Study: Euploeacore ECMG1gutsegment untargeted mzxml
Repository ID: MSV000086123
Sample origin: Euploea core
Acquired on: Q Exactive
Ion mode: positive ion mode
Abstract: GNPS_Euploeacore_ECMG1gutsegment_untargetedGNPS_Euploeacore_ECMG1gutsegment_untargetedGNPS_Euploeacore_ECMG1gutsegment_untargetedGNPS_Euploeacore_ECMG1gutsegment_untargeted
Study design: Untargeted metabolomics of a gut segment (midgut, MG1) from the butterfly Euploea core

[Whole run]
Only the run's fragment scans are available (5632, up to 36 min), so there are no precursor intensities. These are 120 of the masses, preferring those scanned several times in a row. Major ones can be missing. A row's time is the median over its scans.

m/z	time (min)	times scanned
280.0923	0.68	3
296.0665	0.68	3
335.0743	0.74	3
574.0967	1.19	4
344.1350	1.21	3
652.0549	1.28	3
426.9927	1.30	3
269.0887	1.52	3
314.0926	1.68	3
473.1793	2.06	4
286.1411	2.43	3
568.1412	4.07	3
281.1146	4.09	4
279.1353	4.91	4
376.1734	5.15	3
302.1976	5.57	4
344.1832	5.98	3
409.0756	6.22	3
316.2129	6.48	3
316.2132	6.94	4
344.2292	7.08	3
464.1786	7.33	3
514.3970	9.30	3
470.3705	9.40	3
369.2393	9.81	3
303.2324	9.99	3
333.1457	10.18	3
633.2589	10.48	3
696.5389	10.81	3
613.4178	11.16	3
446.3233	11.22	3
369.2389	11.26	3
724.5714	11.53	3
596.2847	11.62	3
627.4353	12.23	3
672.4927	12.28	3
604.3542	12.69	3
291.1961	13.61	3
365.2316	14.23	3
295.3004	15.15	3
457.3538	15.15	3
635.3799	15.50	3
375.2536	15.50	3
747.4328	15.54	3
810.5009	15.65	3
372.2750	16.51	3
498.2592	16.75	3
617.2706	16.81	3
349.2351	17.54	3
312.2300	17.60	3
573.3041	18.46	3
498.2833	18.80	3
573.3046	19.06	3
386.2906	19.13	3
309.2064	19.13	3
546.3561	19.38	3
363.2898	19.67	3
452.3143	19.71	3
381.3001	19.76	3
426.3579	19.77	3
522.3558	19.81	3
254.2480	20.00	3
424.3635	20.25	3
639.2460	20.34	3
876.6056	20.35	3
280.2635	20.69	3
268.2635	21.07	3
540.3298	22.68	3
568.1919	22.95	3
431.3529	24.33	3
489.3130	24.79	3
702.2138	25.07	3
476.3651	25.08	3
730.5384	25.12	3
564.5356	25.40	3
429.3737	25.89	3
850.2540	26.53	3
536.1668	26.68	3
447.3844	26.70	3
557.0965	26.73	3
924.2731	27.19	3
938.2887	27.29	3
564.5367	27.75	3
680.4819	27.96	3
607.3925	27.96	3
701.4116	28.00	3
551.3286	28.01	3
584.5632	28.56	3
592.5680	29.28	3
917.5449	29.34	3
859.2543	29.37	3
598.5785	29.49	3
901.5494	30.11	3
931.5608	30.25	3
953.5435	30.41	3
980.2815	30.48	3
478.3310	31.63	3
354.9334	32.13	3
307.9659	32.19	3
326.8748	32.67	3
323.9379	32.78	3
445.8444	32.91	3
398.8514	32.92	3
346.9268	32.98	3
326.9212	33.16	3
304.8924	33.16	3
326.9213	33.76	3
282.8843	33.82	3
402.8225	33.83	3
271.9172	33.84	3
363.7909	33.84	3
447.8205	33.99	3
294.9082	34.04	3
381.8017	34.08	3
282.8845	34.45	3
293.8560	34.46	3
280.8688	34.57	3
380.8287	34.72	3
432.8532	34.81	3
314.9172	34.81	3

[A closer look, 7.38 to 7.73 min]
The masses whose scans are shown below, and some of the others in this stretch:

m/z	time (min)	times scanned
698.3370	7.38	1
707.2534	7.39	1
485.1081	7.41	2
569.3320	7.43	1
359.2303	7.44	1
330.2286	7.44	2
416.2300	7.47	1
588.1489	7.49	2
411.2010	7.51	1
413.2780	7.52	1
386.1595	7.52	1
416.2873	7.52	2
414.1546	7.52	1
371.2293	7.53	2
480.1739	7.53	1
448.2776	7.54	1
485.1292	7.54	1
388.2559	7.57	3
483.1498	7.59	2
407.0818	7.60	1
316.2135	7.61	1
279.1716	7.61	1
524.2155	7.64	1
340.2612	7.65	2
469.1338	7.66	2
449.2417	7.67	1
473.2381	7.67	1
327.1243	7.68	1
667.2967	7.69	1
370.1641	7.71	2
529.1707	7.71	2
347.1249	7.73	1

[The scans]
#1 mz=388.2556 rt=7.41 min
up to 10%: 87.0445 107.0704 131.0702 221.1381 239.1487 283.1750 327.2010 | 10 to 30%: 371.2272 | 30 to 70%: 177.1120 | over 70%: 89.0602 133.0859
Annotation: C16H34O9, seen as [M+NH4]+; assigned to Octaethylene glycol, OCCOCCOCCOCCOCCOCCOCCOCCO. Confidence 0.90. Class: Organooxygen compounds.
Peak formulas, by exact mass: m/z 89.0602 C4H9O2+ (piece *CCOCCO) | m/z 133.0859 C6H13O3+ (piece *CCOCCOCCO) | m/z 177.1120 C8H17O4+ (piece *CCOCCOCCOCCO) | m/z 371.2272 C16H35O9+ (NH3 lost)
Ranked candidates for C16H34O9 [M+NH4]+: Octaethylene glycol, OCCOCCOCCOCCOCCOCCOCCOCCO (0.90) | none of these (0.10)

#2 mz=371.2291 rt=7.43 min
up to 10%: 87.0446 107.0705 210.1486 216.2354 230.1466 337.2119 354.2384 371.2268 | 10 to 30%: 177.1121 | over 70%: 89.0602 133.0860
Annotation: Elutes with scan 1, and together they fit one molecule, C16H34O9, as [M+NH4]+ there and [M+H]+ here. C16H34O9, seen as [M+H]+; assigned to Octaethylene glycol, OCCOCCOCCOCCOCCOCCOCCOCCO. Confidence 0.92. Class: Organooxygen compounds.
Peak formulas, by exact mass: m/z 89.0602 C4H9O2+ (piece *CCOCCO) | m/z 133.0860 C6H13O3+ (piece *CCOCCOCCO) | m/z 177.1121 C8H17O4+ (piece *CCOCCOCCOCCO) | m/z 371.2268 C16H35O9+ (precursor)
Ranked candidates for C16H34O9 [M+H]+: Octaethylene glycol, OCCOCCOCCOCCOCCOCCOCCOCCO (0.92) | none of these (0.08)

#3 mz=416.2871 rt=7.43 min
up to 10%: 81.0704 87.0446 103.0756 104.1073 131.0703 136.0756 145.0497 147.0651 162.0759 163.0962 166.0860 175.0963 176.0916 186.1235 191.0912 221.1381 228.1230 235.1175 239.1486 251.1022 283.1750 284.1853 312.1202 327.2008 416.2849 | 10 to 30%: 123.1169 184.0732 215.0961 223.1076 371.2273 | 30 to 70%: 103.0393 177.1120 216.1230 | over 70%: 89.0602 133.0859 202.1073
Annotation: Small ions: 123.1169 C9H15+, 104.1073 C5H14NO+, 103.0393 C4H7O3+, 89.0602 C4H9O2+, 87.0446 C4H7O2+. Often a marker: 89.0602 (polyethylene glycol unit); isomers are possible.

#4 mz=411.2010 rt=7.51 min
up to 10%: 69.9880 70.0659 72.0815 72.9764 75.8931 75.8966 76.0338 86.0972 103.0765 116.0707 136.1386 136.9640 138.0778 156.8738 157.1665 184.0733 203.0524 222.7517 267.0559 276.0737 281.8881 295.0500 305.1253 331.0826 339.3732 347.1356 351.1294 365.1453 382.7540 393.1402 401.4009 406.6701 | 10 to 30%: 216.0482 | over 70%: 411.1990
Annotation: Small ions: 116.0707 C5H10NO2+, 86.0972 C5H12N+, 72.0815 C4H10N+, 70.0659 C4H8N+.

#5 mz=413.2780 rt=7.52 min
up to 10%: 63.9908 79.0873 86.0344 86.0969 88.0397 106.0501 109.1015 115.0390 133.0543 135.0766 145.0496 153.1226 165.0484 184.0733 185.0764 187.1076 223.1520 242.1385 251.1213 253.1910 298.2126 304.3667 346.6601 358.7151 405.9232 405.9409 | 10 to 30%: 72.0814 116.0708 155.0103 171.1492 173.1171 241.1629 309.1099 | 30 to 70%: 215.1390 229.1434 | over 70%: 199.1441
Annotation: Small ions: 116.0708 C5H10NO2+, 106.0501 C3H8NO3+, 88.0397 C3H6NO2+, 86.0969 C5H12N+, 72.0814 C4H10N+.

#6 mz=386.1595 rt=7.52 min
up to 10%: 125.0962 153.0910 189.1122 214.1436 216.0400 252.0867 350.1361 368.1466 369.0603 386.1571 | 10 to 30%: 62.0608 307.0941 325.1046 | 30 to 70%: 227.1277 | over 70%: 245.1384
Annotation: Tentatively the lipid LPE 9:1;O2 (C14H28NO9P, [M+H]+). Confidence 0.79.
Peak formulas, by exact mass: m/z 62.0608 C2H8NO+ | m/z 153.0910 C9H13O2+ | m/z 189.1122 C9H17O4+ (C5H12NO5P lost) | m/z 227.1277 C12H19O4+ | m/z 245.1384 C12H21O5+ (C2H8NO4P lost) | m/z 307.0941 C12H20O7P+ | m/z 325.1046 C12H22O8P+ (C2H7NO lost) | m/z 368.1466 C14H27NO8P+ (H2O lost) | m/z 386.1571 C14H29NO9P+ (precursor)

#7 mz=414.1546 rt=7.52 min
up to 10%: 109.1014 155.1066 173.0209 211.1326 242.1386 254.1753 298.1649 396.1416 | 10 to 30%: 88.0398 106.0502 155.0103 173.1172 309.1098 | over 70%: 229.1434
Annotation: Small ions: 109.1014 C8H13+, 106.0502 C3H8NO3+, 88.0398 C3H6NO2+. Tentative formulas, best first: C20H25NNaO7+, score 0.12.

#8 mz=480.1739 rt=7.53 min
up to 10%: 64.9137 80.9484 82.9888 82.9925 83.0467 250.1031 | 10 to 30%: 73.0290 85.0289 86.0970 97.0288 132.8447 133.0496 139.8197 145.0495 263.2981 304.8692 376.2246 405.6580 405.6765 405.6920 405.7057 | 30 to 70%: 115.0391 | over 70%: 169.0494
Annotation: Small ions: 115.0391 C5H7O3+, 97.0288 C5H5O2+, 86.0970 C5H12N+, 85.0289 C4H5O2+, 73.0290 C3H5O2+.

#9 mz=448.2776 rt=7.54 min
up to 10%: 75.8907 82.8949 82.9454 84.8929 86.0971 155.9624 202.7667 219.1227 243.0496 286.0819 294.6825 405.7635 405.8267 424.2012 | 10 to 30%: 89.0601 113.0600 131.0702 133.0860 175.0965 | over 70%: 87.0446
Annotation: Tentative composition C18H42NO11+. Confidence 0.66.
Peak formulas, by exact mass: m/z 87.0446 C4H7O2+ | m/z 89.0601 C4H9O2+ | m/z 113.0600 C6H9O2+ | m/z 131.0702 C6H11O3+ | m/z 133.0860 C6H13O3+ | m/z 175.0965 C8H15O4+ | m/z 219.1227 C10H19O5+

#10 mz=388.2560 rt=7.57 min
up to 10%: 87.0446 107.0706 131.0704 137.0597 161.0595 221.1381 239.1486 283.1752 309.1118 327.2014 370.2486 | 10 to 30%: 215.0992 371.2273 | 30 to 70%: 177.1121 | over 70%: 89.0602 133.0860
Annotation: Likely Octaethylene glycol, OCCOCCOCCOCCOCCOCCOCCOCCO (C16H34O9, [M+NH4]+). Confidence 0.89.
Peak formulas, by exact mass: m/z 89.0602 C4H9O2+ (piece *CCOCCO) | m/z 133.0860 C6H13O3+ (piece *CCOCCOCCO) | m/z 177.1121 C8H17O4+ (piece *CCOCCOCCOCCO) | m/z 283.1752 C12H27O7+ (piece *OCCOCCOCCOCCOCCOCCO) | m/z 327.2014 C14H31O8+ (piece *OCCOCCOCCOCCOCCOCCOCCO) | m/z 371.2273 C16H35O9+ (NH3 lost)
Ranked candidates for C16H34O9 [M+NH4]+: Octaethylene glycol, OCCOCCOCCOCCOCCOCCOCCOCCO (0.89) | none of these (0.11)

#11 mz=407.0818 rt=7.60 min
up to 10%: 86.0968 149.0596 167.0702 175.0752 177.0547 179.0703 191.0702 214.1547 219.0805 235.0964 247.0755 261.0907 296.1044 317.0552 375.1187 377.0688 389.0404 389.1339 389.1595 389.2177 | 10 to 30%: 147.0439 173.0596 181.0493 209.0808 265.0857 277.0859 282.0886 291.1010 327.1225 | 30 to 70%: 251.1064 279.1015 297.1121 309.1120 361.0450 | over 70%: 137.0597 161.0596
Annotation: Tentative formulas, best first: C20H15N4O4S+, score 0.16; C19H19O8S+, score 0.09; C21H21Cl2O4+, score 0.08.

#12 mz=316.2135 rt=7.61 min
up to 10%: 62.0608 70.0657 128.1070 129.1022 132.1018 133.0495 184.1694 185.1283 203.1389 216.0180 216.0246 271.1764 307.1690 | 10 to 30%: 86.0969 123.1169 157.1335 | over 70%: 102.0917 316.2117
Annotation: Ion C16H30NO5+, likely [M+H]+ of C16H29NO5; structure open. Confidence 0.92. Class: Fatty Acyls.
Peak formulas, by exact mass: m/z 62.0608 C2H8NO+ | m/z 86.0969 C5H12N+ | m/z 102.0917 C5H12NO+ | m/z 123.1169 C9H15+ (C7H15NO5 lost) | m/z 316.2117 C16H30NO5+ (precursor)
Ranked candidates for C16H29NO5 [M+H]+: COC(=O)CCC(=O)OCCN1C(C)(C)CC(O)CC1(C)C (0.10) | CC1(C)CC(OC(=O)CCCC(=O)O)CC(C)(C)N1CCO (in silico) (0.04) | COC(=O)CCC(=O)OC1CC(C)(C)N(CCO)C(C)(C)C1 (in silico) (0.04) | none of these (0.82)

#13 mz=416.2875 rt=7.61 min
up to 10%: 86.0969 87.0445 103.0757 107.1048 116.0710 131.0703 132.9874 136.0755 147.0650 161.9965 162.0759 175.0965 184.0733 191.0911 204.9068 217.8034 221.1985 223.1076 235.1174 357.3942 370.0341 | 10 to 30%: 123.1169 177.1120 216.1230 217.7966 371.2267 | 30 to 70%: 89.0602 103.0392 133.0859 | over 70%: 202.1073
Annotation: Small ions: 123.1169 C9H15+, 103.0392 C4H7O3+, 89.0602 C4H9O2+. Often a marker: 89.0602 (polyethylene glycol unit); isomers are possible.

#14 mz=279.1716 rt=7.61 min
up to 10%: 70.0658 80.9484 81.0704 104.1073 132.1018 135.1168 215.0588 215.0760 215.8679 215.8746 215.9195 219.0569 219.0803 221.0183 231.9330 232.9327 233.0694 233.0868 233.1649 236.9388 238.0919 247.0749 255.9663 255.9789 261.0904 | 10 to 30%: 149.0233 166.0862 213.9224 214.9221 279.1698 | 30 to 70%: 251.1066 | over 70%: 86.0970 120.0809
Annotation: Ion C15H23N2O3+, likely [M+H]+ of C15H22N2O3; structure open. Confidence 0.94. Class: Carboxylic acids and derivatives.
Peak formulas, by exact mass: m/z 70.0658 C4H8N+ | m/z 86.0970 C5H12N+ (C10H11NO3 lost) | m/z 120.0809 C8H10N+ (C7H13NO3 lost) | m/z 149.0233 C8H5O3+ (C7H18N2 lost) | m/z 166.0862 C9H12NO2+ (C6H11NO lost) | m/z 233.1649 C14H21N2O+ (CH2O2 lost) | m/z 279.1698 C15H23N2O3+ (precursor)

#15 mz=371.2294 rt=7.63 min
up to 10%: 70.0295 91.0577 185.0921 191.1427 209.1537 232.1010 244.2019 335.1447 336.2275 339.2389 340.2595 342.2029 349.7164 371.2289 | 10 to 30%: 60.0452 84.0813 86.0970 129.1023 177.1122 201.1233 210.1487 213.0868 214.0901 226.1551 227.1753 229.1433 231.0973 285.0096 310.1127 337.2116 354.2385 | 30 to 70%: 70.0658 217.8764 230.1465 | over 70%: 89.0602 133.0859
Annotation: This mass peaks at the same time as that of scan 1, and together they fit one molecule, C16H34O9, as [M+NH4]+ there and [M+H]+ here. From this scan alone: Small ions: 89.0602 C4H9O2+, 86.0970 C5H12N+, 84.0813 C5H10N+, 70.0658 C4H8N+, 70.0295 C3H4NO+, 60.0452 C2H6NO+. Often a marker: 89.0602 (polyethylene glycol unit), 70.0658 (proline immonium); isomers are possible. Tentative formulas, best first: C17H31N4O5+, score 0.17.

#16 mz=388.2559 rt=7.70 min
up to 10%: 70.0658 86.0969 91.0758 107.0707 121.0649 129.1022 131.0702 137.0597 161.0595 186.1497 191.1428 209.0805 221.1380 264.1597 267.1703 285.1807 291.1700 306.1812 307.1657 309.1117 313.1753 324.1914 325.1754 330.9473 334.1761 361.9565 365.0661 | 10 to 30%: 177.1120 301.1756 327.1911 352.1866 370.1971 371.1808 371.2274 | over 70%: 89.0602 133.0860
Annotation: Likely Octaethylene glycol, OCCOCCOCCOCCOCCOCCOCCOCCO (C16H34O9, [M+NH4]+). Confidence 0.85.
Peak formulas, by exact mass: m/z 89.0602 C4H9O2+ (piece *CCOCCO) | m/z 133.0860 C6H13O3+ (piece *CCOCCOCCO) | m/z 137.0597 C8H9O2+ | m/z 177.1120 C8H17O4+ (piece *CCOCCOCCOCCO) | m/z 209.0805 C11H13O4+ | m/z 371.2274 C16H35O9+ (NH3 lost)
Ranked candidates for C16H34O9 [M+NH4]+: Octaethylene glycol, OCCOCCOCCOCCOCCOCCOCCOCCO (0.85) | none of these (0.15)

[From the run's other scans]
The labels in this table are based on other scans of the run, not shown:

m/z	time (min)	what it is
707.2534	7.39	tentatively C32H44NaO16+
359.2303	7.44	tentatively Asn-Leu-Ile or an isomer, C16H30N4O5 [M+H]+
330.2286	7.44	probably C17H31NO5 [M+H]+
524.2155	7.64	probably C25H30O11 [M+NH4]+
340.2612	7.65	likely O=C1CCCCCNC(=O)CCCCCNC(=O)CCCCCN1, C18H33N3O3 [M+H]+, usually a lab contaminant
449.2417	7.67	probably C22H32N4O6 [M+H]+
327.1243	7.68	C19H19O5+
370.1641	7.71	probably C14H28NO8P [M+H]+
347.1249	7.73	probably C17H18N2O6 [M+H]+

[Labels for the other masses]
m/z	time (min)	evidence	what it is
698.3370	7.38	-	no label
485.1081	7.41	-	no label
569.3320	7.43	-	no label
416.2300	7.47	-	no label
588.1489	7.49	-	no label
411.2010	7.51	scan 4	no label
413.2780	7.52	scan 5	no label
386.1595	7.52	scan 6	tentatively LPE 9:1;O2, C14H28NO9P [M+H]+
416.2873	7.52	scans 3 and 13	no label
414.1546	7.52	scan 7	no label
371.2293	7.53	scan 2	Octaethylene glycol, C16H34O9 [M+H]+, usually a lab contaminant
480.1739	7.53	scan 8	no label
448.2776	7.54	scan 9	tentatively C18H42NO11+
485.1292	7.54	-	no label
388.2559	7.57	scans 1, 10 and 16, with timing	probably [M+NH4]+ of the molecule that gives 371.2293 (Octaethylene glycol), usually a lab contaminant
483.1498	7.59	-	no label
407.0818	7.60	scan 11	no label
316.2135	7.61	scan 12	probably C16H29NO5 [M+H]+
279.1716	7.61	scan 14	probably C15H22N2O3 [M+H]+
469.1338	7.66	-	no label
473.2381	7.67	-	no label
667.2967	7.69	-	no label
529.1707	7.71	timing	probably [M+Na]+ of the molecule that gives 524.2155 (C25H30O11)

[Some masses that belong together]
- At 7.53 min, 2 masses probably come from one molecule, Octaethylene glycol (C16H34O9), usually a lab contaminant: 371.2293 [M+H]+ and 388.2559 [M+NH4]+.
- At 7.64 min, 2 masses probably come from one molecule, C25H30O11: 524.2155 [M+NH4]+ and 529.1707 [M+Na]+.